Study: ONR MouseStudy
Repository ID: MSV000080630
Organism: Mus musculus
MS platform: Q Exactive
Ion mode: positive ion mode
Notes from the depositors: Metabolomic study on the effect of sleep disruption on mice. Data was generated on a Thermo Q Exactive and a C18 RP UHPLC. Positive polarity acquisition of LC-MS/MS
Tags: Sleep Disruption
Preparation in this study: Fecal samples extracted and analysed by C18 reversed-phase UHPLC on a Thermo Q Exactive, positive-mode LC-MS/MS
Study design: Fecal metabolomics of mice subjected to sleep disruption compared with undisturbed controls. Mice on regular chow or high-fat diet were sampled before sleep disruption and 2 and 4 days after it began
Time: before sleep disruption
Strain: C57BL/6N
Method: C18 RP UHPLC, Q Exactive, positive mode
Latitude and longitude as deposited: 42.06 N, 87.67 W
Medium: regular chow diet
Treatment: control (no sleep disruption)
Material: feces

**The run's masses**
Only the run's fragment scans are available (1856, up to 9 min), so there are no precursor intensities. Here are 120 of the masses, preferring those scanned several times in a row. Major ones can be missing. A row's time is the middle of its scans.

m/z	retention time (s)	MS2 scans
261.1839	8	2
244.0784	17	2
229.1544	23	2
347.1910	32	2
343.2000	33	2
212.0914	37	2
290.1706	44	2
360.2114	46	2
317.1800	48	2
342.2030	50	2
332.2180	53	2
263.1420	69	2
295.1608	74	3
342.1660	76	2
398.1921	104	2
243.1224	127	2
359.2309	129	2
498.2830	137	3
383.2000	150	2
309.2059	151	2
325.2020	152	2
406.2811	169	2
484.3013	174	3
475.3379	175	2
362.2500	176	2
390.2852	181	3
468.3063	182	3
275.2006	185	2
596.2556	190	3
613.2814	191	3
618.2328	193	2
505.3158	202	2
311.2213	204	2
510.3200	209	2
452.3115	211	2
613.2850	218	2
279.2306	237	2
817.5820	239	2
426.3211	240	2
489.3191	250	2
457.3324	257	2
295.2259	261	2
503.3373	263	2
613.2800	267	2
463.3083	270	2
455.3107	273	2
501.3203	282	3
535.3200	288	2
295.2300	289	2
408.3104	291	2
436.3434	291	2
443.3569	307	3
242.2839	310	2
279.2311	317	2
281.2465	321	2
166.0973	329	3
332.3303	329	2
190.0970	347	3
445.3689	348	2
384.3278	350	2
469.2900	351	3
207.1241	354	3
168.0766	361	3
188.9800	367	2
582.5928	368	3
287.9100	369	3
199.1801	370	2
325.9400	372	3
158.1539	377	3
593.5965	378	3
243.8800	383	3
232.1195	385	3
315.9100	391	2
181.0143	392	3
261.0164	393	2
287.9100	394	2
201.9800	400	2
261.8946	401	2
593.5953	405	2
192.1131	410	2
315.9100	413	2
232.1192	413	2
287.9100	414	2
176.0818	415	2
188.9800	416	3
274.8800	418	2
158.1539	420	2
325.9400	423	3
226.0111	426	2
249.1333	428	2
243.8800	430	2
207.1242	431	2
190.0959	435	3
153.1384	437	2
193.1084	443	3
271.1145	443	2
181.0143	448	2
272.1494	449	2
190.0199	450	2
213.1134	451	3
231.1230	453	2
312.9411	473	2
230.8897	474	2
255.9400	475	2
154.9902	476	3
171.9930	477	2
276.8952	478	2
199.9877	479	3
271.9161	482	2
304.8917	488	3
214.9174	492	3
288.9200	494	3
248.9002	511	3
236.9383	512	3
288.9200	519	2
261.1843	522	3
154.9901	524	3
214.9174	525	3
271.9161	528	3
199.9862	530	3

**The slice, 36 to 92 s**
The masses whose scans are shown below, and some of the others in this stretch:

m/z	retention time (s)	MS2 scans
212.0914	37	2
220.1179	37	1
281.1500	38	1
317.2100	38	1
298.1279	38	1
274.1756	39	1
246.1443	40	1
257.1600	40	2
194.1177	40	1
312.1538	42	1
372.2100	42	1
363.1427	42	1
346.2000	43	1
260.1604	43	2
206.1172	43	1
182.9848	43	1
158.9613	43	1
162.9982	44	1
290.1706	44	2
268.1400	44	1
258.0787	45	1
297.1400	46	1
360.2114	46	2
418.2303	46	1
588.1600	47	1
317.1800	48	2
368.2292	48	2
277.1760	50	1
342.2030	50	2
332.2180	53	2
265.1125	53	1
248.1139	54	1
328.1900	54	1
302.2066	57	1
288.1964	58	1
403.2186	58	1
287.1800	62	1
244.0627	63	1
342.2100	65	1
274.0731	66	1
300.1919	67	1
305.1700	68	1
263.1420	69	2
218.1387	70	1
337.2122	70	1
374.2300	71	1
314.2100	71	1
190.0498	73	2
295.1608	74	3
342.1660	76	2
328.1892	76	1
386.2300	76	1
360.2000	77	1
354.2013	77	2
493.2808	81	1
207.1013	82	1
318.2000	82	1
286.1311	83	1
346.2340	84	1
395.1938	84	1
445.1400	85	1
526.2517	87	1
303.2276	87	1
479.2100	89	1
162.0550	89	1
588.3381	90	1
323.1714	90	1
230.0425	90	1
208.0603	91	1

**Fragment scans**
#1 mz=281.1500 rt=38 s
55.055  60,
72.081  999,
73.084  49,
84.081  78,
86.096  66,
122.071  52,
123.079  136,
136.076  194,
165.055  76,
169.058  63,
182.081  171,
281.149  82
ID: [M+H]+ of C14H20N2O4; probably Val-Tyr, CC(C)C(N)C(=O)NC(Cc1ccc(O)cc1)C(=O)O or a near isomer. Confidence 0.73. Likely class: Carboxylic acids and derivatives.
Peak assignments:
  55.055 C4H7+
  72.081 C4H10N+
  84.081 C5H10N+ (loss of C9H11NO4)
  86.096 C5H12N+ (loss of C9H9NO4)
  136.076 C8H10NO+ (loss of C6H11NO3)
  165.055 C9H9O3+ (loss of C5H12N2O)
  182.081 C9H12NO3+ (loss of C5H9NO)
  281.149 C14H21N2O4+ precursor

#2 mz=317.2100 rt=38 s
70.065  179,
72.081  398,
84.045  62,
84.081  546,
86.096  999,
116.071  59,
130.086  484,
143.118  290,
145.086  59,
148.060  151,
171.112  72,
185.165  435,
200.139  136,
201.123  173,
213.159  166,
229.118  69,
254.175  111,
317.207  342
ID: C15H29N2O5+; most likely C15H28N2O5 as [M+H]+. No structure assigned. Confidence 0.74.
Peak assignments:
  70.065 C4H8N+
  72.081 C4H10N+
  84.045 C4H6NO+
  84.081 C5H10N+
  86.096 C5H12N+
  116.071 C5H10NO2+
  130.086 C6H12NO2+ (loss of C9H17NO3)
  143.118 C7H15N2O+ (loss of C8H14O4)
  145.086 C7H13O3+ (loss of C8H16N2O2)
  148.060 C5H10NO4+ (loss of C10H19NO)
  171.112 C8H15N2O2+ (loss of C7H14O3)
  185.165 C10H21N2O+ (loss of C5H8O4)
  201.123 C9H17N2O3+ (loss of C6H12O2)
  213.159 C11H21N2O2+ (loss of C4H8O3)
  229.118 C10H17N2O4+ (loss of C5H12O)
  254.175 C14H24NO3+ (loss of CH5NO2)
  317.207 C15H29N2O5+ precursor
Chance of each structure for C15H28N2O5 [M+H]+:
  9-[[(5S)-5-amino-5-carboxypentyl]amino]-9-oxononanoic acid, NC(CCCCNC(=O)CCCCCCCC(=O)O)C(=O)O 0.07
  9-[[(1S)-5-amino-1-carboxypentyl]amino]-9-oxononanoic acid, NCCCCC(NC(=O)CCCCCCCC(=O)O)C(=O)O (in silico) 0.05
  something else 0.88

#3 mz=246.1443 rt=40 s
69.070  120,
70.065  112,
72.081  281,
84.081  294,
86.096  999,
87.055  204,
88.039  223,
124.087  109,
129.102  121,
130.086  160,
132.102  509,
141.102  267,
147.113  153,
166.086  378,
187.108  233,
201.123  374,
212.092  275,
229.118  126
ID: C10H20N3O4+; most likely C10H19N3O4 as [M+H]+. No structure assigned. Confidence 0.96.
Peak assignments:
  69.070 C5H9+ (loss of C5H11N3O4)
  70.065 C4H8N+ (loss of C6H12N2O4)
  72.081 C4H10N+ (loss of C6H10N2O4)
  84.081 C5H10N+ (loss of C5H10N2O4)
  86.096 C5H12N+ (loss of C5H8N2O4)
  87.055 C3H7N2O+ (loss of C7H13NO3)
  88.039 C3H6NO2+ (loss of C7H14N2O2)
  124.087 C6H10N3+ (loss of C4H10O4)
  129.102 C6H13N2O+ (loss of C4H7NO3)
  130.086 C6H12NO2+ (loss of C4H8N2O2)
  132.102 C6H14NO2+ (loss of C4H6N2O2)
  141.102 C7H13N2O+ (loss of C3H7NO3)
  147.113 C6H15N2O2+ (loss of C4H5NO2)
  166.086 C9H12NO2+
  187.108 C8H15N2O3+ (loss of C2H5NO)
  201.123 C9H17N2O3+ (loss of CH3NO)
  229.118 C10H17N2O4+ (loss of NH3)
Chance of each structure for C10H19N3O4 [M+H]+:
  Asn-Leu, CC(C)CC(NC(=O)C(N)CC(N)=O)C(=O)O 0.12
  Asparaginyl-Isoleucine, CCC(C)C(NC(=O)C(N)CC(N)=O)C(=O)O 0.04
  something else 0.84

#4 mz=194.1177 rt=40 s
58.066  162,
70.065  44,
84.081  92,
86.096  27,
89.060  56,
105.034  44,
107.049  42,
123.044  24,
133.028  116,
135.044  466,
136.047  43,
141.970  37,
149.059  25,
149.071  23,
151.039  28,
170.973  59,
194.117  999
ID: C11H16NO2+; most likely C11H15NO2 as [M+H]+. No structure assigned. Confidence 0.86.
Peak assignments:
  58.066 C3H8N+ (loss of C8H8O2)
  70.065 C4H8N+ (loss of C7H8O2)
  84.081 C5H10N+ (loss of C6H6O2)
  86.096 C5H12N+ (loss of C6H4O2)
  105.034 C7H5O+ (loss of C4H11NO)
  107.049 C7H7O+ (loss of C4H9NO)
  123.044 C7H7O2+ (loss of C4H9N)
  135.044 C8H7O2+ (loss of C3H9N)
  149.059 C9H9O2+ (loss of C2H7N)
  194.117 C11H16NO2+ precursor
Chance of each structure for C11H15NO2 [M+H]+:
  1,3-Benzodioxolylbutanamine, CCC(N)Cc1ccc2c(c1)OCO2 0.04
  CC(N)CCc1ccc2cc1OCO2 0.03
  Butyl 4-aminobenzoate, CCCCOC(=O)c1ccc(N)cc1 0.03
  something else 0.90

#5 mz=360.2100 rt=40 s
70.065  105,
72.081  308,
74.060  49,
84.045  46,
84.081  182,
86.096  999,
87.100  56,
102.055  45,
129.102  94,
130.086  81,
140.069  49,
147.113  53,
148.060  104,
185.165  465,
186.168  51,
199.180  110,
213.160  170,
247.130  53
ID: Tentatively Leu-Val-Glu, CC(C)CC(N)C(=O)NC(C(=O)NC(CCC(=O)O)C(=O)O)C(C)C or a related isomer (C16H29N3O6, [M+H]+). Confidence 0.50. Likely class: Polypeptides.
Peak assignments:
  70.065 C4H8N+
  72.081 C4H10N+
  74.060 C3H8NO+
  84.045 C4H6NO+
  84.081 C5H10N+
  86.096 C5H12N+
  102.055 C4H8NO2+
  129.102 C6H13N2O+
  130.086 C6H12NO2+
  147.113 C6H15N2O2+
  148.060 C5H10NO4+
  185.165 C10H21N2O+ (loss of C6H9NO5)
  199.180 C11H23N2O+ (loss of C5H7NO5)
  213.160 C11H21N2O2+ (loss of C5H9NO4)
  247.130 C10H19N2O5+ (loss of C6H11NO)
Chance of each structure for C16H29N3O6 [M+H]+:
  Leu-Val-Glu, CC(C)CC(N)C(=O)NC(C(=O)NC(CCC(=O)O)C(=O)O)C(C)C 0.08
  Val-Leu-Glu, CC(C)CC(NC(=O)C(N)C(C)C)C(=O)NC(CCC(=O)O)C(=O)O 0.06
  something else 0.86

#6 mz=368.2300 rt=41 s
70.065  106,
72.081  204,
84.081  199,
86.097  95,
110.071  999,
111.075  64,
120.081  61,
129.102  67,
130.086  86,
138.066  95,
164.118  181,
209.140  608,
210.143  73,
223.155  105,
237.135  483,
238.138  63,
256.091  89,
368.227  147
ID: C17H30N5O4+; most likely C17H29N5O4 as [M+H]+. No structure assigned. Confidence 1.00.
Peak assignments:
  70.065 C4H8N+
  72.081 C4H10N+
  84.081 C5H10N+
  86.097 C5H12N+
  110.071 C5H8N3+
  120.081 C8H10N+
  129.102 C6H13N2O+
  130.086 C6H12NO2+
  138.066 C6H8N3O+
  164.118 C9H14N3+
  209.140 C10H17N4O+ (loss of C7H13NO3)
  223.155 C11H19N4O+ (loss of C6H11NO3)
  237.135 C11H17N4O2+ (loss of C6H13NO2)
  368.227 C17H30N5O4+ precursor
Chance of each structure for C17H29N5O4 [M+H]+:
  CCC(C)C(NC(=O)C(NC(=O)C(N)Cc1cnc[nH]1)C(C)C)C(=O)O 0.17
  CC(C)CC(NC(=O)C(NC(=O)C(N)Cc1cnc[nH]1)C(C)C)C(=O)O 0.06
  something else 0.77

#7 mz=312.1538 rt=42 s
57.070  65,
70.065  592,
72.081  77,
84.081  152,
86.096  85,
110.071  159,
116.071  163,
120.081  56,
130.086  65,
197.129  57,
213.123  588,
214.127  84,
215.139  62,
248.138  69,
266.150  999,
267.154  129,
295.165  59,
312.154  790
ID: C12H23N3NaO5+; most likely C12H23N3O5 as [M+Na]+. No structure assigned. This ion alone may not settle the call. Confidence 0.71.
Peak assignments:
  57.070 C4H9+
  70.065 C4H8N+
  72.081 C4H10N+
  84.081 C5H10N+
  86.096 C5H12N+
  110.071 C5H8N3+
  116.071 C5H10NO2+ (loss of C7H13N2NaO3)
  120.081 C8H10N+
  130.086 C6H12NO2+ (loss of C6H11N2NaO3)
  197.129 C10H17N2O2+ (loss of C2H6NNaO3)
  213.123 C10H17N2O3+ (loss of C2H6NNaO2)
  215.139 C10H19N2O3+ (loss of C2H4NNaO2)
  248.138 C11H19N3NaO2+ (loss of CH2O2 + H2O)
  312.154 C12H23N3NaO5+ precursor

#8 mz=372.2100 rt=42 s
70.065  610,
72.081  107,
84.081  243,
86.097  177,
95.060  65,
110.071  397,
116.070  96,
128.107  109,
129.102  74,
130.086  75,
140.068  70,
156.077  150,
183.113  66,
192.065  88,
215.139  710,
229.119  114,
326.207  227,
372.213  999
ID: Ion formula probably C17H30N3O6+. Confidence 0.72.
Peak assignments:
  70.065 C4H8N+
  72.081 C4H10N+
  84.081 C5H10N+
  86.097 C5H12N+
  95.060 C5H7N2+
  110.071 C5H8N3+
  116.070 C5H10NO2+
  128.107 C7H14NO+
  129.102 C6H13N2O+
  130.086 C6H12NO2+
  156.077 C6H10N3O2+
  183.113 C9H15N2O2+ (loss of C8H15NO4)
  192.065 C10H10NO3+
  215.139 C10H19N2O3+ (loss of C7H11NO3)
  229.119 C10H17N2O4+ (loss of C7H13NO2)
  326.207 C16H28N3O4+ (loss of CH2O2)
  372.213 C17H30N3O6+ precursor

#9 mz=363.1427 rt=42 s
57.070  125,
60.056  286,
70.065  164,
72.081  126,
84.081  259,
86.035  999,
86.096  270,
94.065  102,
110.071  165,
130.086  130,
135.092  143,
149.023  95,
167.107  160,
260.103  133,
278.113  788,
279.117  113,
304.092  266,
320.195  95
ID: Fragments with one fitting formula: 135.092 C8H11N2+, 94.065 C6H8N+, 86.096 C5H12N+, 84.081 C5H10N+, 72.081 C4H10N+, 70.065 C4H8N+, 57.070 C4H9+. Possible markers: 86.096 (leucine or isoleucine immonium), 84.081 (lysine or pipecolate immonium), 70.065 (proline immonium).

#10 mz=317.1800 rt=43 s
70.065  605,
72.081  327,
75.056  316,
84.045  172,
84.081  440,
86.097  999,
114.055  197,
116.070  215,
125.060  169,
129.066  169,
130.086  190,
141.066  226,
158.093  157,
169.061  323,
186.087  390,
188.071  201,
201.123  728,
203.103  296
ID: C13H25N4O5+; most likely C13H24N4O5 as [M+H]+. No structure assigned. Confidence 0.79.
Peak assignments:
  70.065 C4H8N+
  72.081 C4H10N+
  75.056 C2H7N2O+
  84.045 C4H6NO+
  84.081 C5H10N+
  86.097 C5H12N+
  114.055 C5H8NO2+
  116.070 C5H10NO2+
  125.060 C7H9O2+ (loss of C6H16N4O3)
  129.066 C5H9N2O2+ (loss of C8H16N2O3)
  130.086 C6H12NO2+ (loss of C7H13N3O3)
  141.066 C6H9N2O2+ (loss of C7H16N2O3)
  158.093 C6H12N3O2+ (loss of C7H13NO3)
  169.061 C7H9N2O3+ (loss of C6H16N2O2)
  186.087 C7H12N3O3+ (loss of C6H13NO2)
  188.071 C11H10NO2+
  201.123 C9H17N2O3+ (loss of C4H8N2O2)
  203.103 C8H15N2O4+ (loss of C5H10N2O)

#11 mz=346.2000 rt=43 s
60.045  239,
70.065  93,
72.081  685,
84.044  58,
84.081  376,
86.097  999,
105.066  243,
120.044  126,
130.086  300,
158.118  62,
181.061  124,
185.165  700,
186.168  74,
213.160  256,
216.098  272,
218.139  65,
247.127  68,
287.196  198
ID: C15H28N3O6+; most likely C15H27N3O6 as [M+H]+. No structure assigned. Confidence 0.97.
Peak assignments:
  60.045 C2H6NO+
  70.065 C4H8N+
  72.081 C4H10N+
  84.044 C4H6NO+
  84.081 C5H10N+
  86.097 C5H12N+
  105.066 C3H9N2O2+
  120.044 C7H6NO+
  130.086 C6H12NO2+
  158.118 C8H16NO2+ (loss of C7H12N2O4)
  181.061 C8H9N2O3+
  185.165 C10H21N2O+ (loss of C5H7NO5)
  213.160 C11H21N2O2+ (loss of C4H7NO4)
  216.098 C8H14N3O4+ (loss of C7H14O2)
  218.139 C10H20NO4+ (loss of C5H8N2O2)
  247.127 C10H19N2O5+ (loss of C5H9NO)
  287.196 C14H27N2O4+ (loss of CHNO2)
Chance of each structure for C15H27N3O6 [M+H]+:
  Val-Leu-Asp, CC(C)CC(NC(=O)C(N)C(C)C)C(=O)NC(CC(=O)O)C(=O)O 0.11
  Val-Ile-Asp, CCC(C)C(NC(=O)C(N)C(C)C)C(=O)NC(CC(=O)O)C(=O)O 0.05
  Leu-Val-Asp, CC(C)CC(N)C(=O)NC(C(=O)NC(CC(=O)O)C(=O)O)C(C)C 0.03
  something else 0.81

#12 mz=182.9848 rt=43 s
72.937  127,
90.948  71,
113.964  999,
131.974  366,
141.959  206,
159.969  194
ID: Likely inorganic or metal-containing ion. Confidence 0.80.

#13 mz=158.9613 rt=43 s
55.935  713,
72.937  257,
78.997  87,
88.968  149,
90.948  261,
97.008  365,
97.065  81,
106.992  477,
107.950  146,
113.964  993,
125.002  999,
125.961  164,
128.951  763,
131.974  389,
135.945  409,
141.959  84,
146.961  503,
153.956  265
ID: Likely salt cluster ion. Confidence 0.80.

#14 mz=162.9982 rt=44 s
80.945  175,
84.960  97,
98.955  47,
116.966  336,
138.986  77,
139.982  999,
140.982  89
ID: Likely inorganic or metal-containing ion. Confidence 0.80.

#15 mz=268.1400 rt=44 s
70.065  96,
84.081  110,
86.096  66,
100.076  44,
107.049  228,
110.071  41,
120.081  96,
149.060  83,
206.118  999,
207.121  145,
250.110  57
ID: Fragments with one fitting formula: 120.081 C8H10N+, 86.096 C5H12N+, 84.081 C5H10N+, 70.065 C4H8N+.

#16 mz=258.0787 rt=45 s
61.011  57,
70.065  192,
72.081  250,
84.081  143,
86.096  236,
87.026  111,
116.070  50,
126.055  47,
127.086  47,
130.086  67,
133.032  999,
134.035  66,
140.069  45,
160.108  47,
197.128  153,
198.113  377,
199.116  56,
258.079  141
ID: Ion formula probably C11H16NO4S+. This spectrum alone may not be enough to confirm it. Confidence 0.63.
Peak assignments:
  61.011 C2H5S+ (loss of C9H11NO4)
  70.065 C4H8N+ (loss of C7H8O4S)
  72.081 C4H10N+ (loss of C7H6O4S)
  84.081 C5H10N+ (loss of C6H6O4S)
  86.096 C5H12N+ (loss of C6H4O4S)
  87.026 C4H7S+ (loss of C7H9NO4)
  116.070 C5H10NO2+ (loss of C6H6O2S)
  126.055 C6H8NO2+ (loss of C5H8O2S)
  130.086 C6H12NO2+ (loss of C5H4O2S)
  133.032 C5H9O2S+ (loss of C6H7NO2)
  198.113 C10H16NO3+ (loss of COS)
  258.079 C11H16NO4S+ precursor

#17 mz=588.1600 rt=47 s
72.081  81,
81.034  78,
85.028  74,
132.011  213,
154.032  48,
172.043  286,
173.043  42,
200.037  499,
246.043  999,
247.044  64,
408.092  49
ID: Fragments with one fitting formula: 85.028 C4H5O2+, 72.081 C4H10N+.

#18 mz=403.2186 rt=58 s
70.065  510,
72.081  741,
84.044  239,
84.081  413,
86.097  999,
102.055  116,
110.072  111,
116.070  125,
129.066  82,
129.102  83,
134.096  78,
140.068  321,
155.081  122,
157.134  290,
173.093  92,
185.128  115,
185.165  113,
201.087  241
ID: Ion formula probably C17H31N4O7+. Confidence 0.53.
Peak assignments:
  70.065 C4H8N+
  72.081 C4H10N+
  84.044 C4H6NO+
  84.081 C5H10N+
  86.097 C5H12N+
  102.055 C4H8NO2+
  110.072 C5H8N3+
  116.070 C5H10NO2+
  129.066 C5H9N2O2+
  129.102 C6H13N2O+
  134.096 C9H12N+
  155.081 C7H11N2O2+
  157.134 C8H17N2O+
  173.093 C7H13N2O3+
  185.128 C9H17N2O2+
  185.165 C10H21N2O+
  201.087 C8H13N2O4+

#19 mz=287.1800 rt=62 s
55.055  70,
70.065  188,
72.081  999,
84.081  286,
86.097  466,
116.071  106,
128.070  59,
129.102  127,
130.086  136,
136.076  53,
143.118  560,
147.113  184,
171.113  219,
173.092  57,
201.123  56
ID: Fragments with one fitting formula: 116.071 C5H10NO2+, 86.097 C5H12N+, 84.081 C5H10N+, 72.081 C4H10N+, 70.065 C4H8N+, 55.055 C4H7+. Possible markers: 86.097 (leucine or isoleucine immonium), 84.081 (lysine or pipecolate immonium), 70.065 (proline immonium).

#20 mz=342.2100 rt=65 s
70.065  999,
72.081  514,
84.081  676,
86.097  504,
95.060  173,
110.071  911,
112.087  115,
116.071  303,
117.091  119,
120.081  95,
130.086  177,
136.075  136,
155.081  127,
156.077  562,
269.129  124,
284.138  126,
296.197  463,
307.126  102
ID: Fragments with one fitting formula: 120.081 C8H10N+, 116.071 C5H10NO2+, 95.060 C5H7N2+, 86.097 C5H12N+, 84.081 C5H10N+, 72.081 C4H10N+, 70.065 C4H8N+. Possible markers: 86.097 (leucine or isoleucine immonium), 84.081 (lysine or pipecolate immonium), 70.065 (proline immonium).

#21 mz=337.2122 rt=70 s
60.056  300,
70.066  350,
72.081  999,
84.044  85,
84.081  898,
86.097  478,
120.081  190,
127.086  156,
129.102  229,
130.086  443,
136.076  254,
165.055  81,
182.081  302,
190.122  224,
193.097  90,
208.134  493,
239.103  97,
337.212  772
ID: Ion formula probably C18H29N2O4+. Confidence 0.64.
Peak assignments:
  70.066 C4H8N+
  72.081 C4H10N+
  84.044 C4H6NO+
  84.081 C5H10N+
  86.097 C5H12N+
  120.081 C8H10N+
  127.086 C6H11N2O+
  129.102 C6H13N2O+
  130.086 C6H12NO2+
  136.076 C8H10NO+
  165.055 C9H9O3+ (loss of C9H20N2O)
  182.081 C9H12NO3+ (loss of C9H17NO)
  190.122 C12H16NO+ (loss of C6H13NO3)
  193.097 C10H13N2O2+ (loss of C8H16O2)
  208.134 C12H18NO2+ (loss of C6H11NO2)
  239.103 C11H15N2O4+ (loss of C7H14)
  337.212 C18H29N2O4+ precursor

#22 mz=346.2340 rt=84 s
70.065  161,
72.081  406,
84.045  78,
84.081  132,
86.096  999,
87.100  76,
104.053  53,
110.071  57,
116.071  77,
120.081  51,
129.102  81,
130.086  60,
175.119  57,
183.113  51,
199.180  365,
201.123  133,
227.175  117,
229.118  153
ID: Tentatively Leu-Thr-Ile, CCC(C)C(NC(=O)C(NC(=O)C(N)CC(C)C)C(C)O)C(=O)O or a related isomer (C16H31N3O5, [M+H]+). Confidence 0.51. Likely class: Polypeptides.
Peak assignments:
  70.065 C4H8N+
  72.081 C4H10N+
  84.045 C4H6NO+
  84.081 C5H10N+
  86.096 C5H12N+
  110.071 C5H8N3+
  116.071 C5H10NO2+
  120.081 C8H10N+
  129.102 C6H13N2O+
  130.086 C6H12NO2+
  183.113 C9H15N2O2+ (loss of C7H17NO3)
  199.180 C11H23N2O+ (loss of C5H9NO4)
  201.123 C9H17N2O3+ (loss of C7H15NO2)
  227.175 C12H23N2O2+ (loss of C4H9NO3)
  229.118 C10H17N2O4+ (loss of C6H15NO)

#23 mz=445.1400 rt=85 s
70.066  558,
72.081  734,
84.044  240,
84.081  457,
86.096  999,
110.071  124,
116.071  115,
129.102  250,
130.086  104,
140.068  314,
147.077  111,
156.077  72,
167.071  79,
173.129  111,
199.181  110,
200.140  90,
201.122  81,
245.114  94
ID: Fragments with one fitting formula: 116.071 C5H10NO2+, 86.096 C5H12N+, 84.081 C5H10N+, 84.044 C4H6NO+, 72.081 C4H10N+, 70.066 C4H8N+. Possible markers: 86.096 (leucine or isoleucine immonium), 84.081 (lysine or pipecolate immonium), 84.044 (glutamate or glutamine fragment).

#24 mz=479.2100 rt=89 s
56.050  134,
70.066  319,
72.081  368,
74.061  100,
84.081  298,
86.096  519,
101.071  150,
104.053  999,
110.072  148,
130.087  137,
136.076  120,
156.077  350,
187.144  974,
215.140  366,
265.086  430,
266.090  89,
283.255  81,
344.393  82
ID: Ion formula probably C20H32N4NaO8+. This ion alone may not settle the call. Confidence 0.61.
Peak assignments:
  56.050 C3H6N+
  70.066 C4H8N+
  72.081 C4H10N+
  74.061 C3H8NO+
  84.081 C5H10N+
  86.096 C5H12N+
  101.071 C4H9N2O+
  110.072 C5H8N3+
  130.087 C6H12NO2+
  136.076 C8H10NO+
  187.144 C9H19N2O2+
  265.086 C17H13O3+

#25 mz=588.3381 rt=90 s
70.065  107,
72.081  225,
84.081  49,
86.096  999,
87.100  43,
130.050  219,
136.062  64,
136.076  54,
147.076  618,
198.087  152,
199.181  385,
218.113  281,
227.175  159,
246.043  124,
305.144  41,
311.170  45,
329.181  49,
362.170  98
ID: C25H46N7O9+; most likely C25H45N7O9 as [M+H]+. No structure assigned. Confidence 0.90. Likely class: Polypeptides.
Peak assignments:
  70.065 C4H8N+
  72.081 C4H10N+
  84.081 C5H10N+
  86.096 C5H12N+
  130.050 C5H8NO3+
  136.062 C5H6N5+
  136.076 C8H10NO+
  147.076 C5H11N2O3+
  198.087 C8H12N3O3+
  199.181 C11H23N2O+
  218.113 C8H16N3O4+
  227.175 C12H23N2O2+

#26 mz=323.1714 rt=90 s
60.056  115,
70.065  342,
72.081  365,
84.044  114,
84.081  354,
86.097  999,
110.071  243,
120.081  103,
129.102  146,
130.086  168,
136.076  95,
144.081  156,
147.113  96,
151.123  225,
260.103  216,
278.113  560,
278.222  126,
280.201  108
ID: Tentative formulas, best first: C15H23N4O4+ 0.15. Mass differences fit C2H7N to 278.113. Fragments with one fitting formula: 151.123 C9H15N2+, 147.113 C6H15N2O2+, 144.081 C10H10N+, 120.081 C8H10N+, 86.097 C5H12N+, 84.081 C5H10N+, 84.044 C4H6NO+, 72.081 C4H10N+, 70.065 C4H8N+. Possible markers: 86.097 (leucine or isoleucine immonium), 84.081 (lysine or pipecolate immonium), 70.065 (proline immonium).

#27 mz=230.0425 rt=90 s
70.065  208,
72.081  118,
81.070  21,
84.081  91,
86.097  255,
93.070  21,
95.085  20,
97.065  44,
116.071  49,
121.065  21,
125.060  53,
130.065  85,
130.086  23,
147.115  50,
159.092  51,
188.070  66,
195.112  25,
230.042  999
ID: Ion formula C10H9NNaO4+; adduct and structure open. This ion alone may not settle the call.

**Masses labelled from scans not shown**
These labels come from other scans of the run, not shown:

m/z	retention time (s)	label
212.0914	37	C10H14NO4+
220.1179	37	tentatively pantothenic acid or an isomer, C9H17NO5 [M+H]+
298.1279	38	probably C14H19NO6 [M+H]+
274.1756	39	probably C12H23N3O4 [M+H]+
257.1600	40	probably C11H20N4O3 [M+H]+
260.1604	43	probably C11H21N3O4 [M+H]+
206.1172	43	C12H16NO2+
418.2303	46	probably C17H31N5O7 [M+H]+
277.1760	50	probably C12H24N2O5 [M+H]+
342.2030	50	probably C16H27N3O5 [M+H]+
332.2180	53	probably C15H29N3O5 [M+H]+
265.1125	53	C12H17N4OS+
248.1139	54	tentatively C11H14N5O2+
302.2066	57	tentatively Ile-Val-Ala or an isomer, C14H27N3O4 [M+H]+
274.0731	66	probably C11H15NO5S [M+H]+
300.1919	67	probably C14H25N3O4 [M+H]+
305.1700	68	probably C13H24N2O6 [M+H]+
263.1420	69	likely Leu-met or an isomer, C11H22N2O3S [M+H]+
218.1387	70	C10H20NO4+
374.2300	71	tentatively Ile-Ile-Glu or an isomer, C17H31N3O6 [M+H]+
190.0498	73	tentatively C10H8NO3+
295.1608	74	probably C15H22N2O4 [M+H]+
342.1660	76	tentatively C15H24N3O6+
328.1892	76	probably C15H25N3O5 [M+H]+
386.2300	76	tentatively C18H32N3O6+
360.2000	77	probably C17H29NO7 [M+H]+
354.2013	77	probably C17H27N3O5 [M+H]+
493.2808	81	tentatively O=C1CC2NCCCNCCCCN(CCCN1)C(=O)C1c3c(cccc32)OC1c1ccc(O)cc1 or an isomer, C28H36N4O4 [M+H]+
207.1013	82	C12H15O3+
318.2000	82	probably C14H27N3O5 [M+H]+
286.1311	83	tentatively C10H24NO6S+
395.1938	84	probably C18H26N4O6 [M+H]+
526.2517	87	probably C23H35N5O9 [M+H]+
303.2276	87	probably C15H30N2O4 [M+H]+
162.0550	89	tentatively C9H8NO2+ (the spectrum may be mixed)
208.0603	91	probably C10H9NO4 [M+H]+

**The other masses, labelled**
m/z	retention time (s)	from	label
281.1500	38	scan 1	likely Val-Tyr or an isomer, C14H20N2O4 [M+H]+
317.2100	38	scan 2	probably C15H28N2O5 [M+H]+
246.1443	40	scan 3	probably C10H19N3O4 [M+H]+
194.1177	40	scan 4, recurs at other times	probably C11H15NO2 [M+H]+ (perhaps background, or a peak's tail)
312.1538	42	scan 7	probably C12H23N3O5 [M+Na]+
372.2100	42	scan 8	tentatively C17H30N3O6+
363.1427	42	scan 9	no label
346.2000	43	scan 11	probably C15H27N3O6 [M+H]+
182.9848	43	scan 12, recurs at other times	probably an inorganic or metal-containing ion (perhaps background, or a peak's tail)
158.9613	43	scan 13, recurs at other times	probably a salt cluster ion (perhaps background, or a peak's tail)
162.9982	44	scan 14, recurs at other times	probably an inorganic or metal-containing ion (perhaps background, or a peak's tail)
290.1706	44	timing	probably [M+H]+ of the molecule that gives 312.1538 (C12H23N3O5)
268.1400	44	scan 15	no label
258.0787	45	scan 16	tentatively C11H16NO4S+
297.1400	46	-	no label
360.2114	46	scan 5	tentatively Leu-Val-Glu or an isomer, C16H29N3O6 [M+H]+
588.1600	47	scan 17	no label
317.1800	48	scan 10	probably C13H24N4O5 [M+H]+
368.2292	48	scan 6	probably C17H29N5O4 [M+H]+
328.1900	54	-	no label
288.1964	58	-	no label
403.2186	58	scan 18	tentatively C17H31N4O7+
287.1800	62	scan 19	no label
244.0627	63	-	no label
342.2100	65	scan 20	no label
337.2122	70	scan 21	tentatively C18H29N2O4+
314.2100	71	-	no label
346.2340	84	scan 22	tentatively Leu-Thr-Ile or an isomer, C16H31N3O5 [M+H]+
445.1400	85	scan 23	no label
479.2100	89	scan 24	tentatively C20H32N4NaO8+
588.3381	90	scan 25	probably C25H45N7O9 [M+H]+
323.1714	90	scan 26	no label
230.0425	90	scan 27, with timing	probably [M+Na]+ of the molecule that gives 208.0603 (C10H9NO4)

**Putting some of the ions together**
- At 42 s, 2 masses probably come from one molecule, C12H23N3O5: 312.1538 [M+Na]+ and 290.1706 [M+H]+.
- At 91 s, 2 masses probably come from one molecule, C10H9NO4: 208.0603 [M+H]+ and 230.0425 [M+Na]+.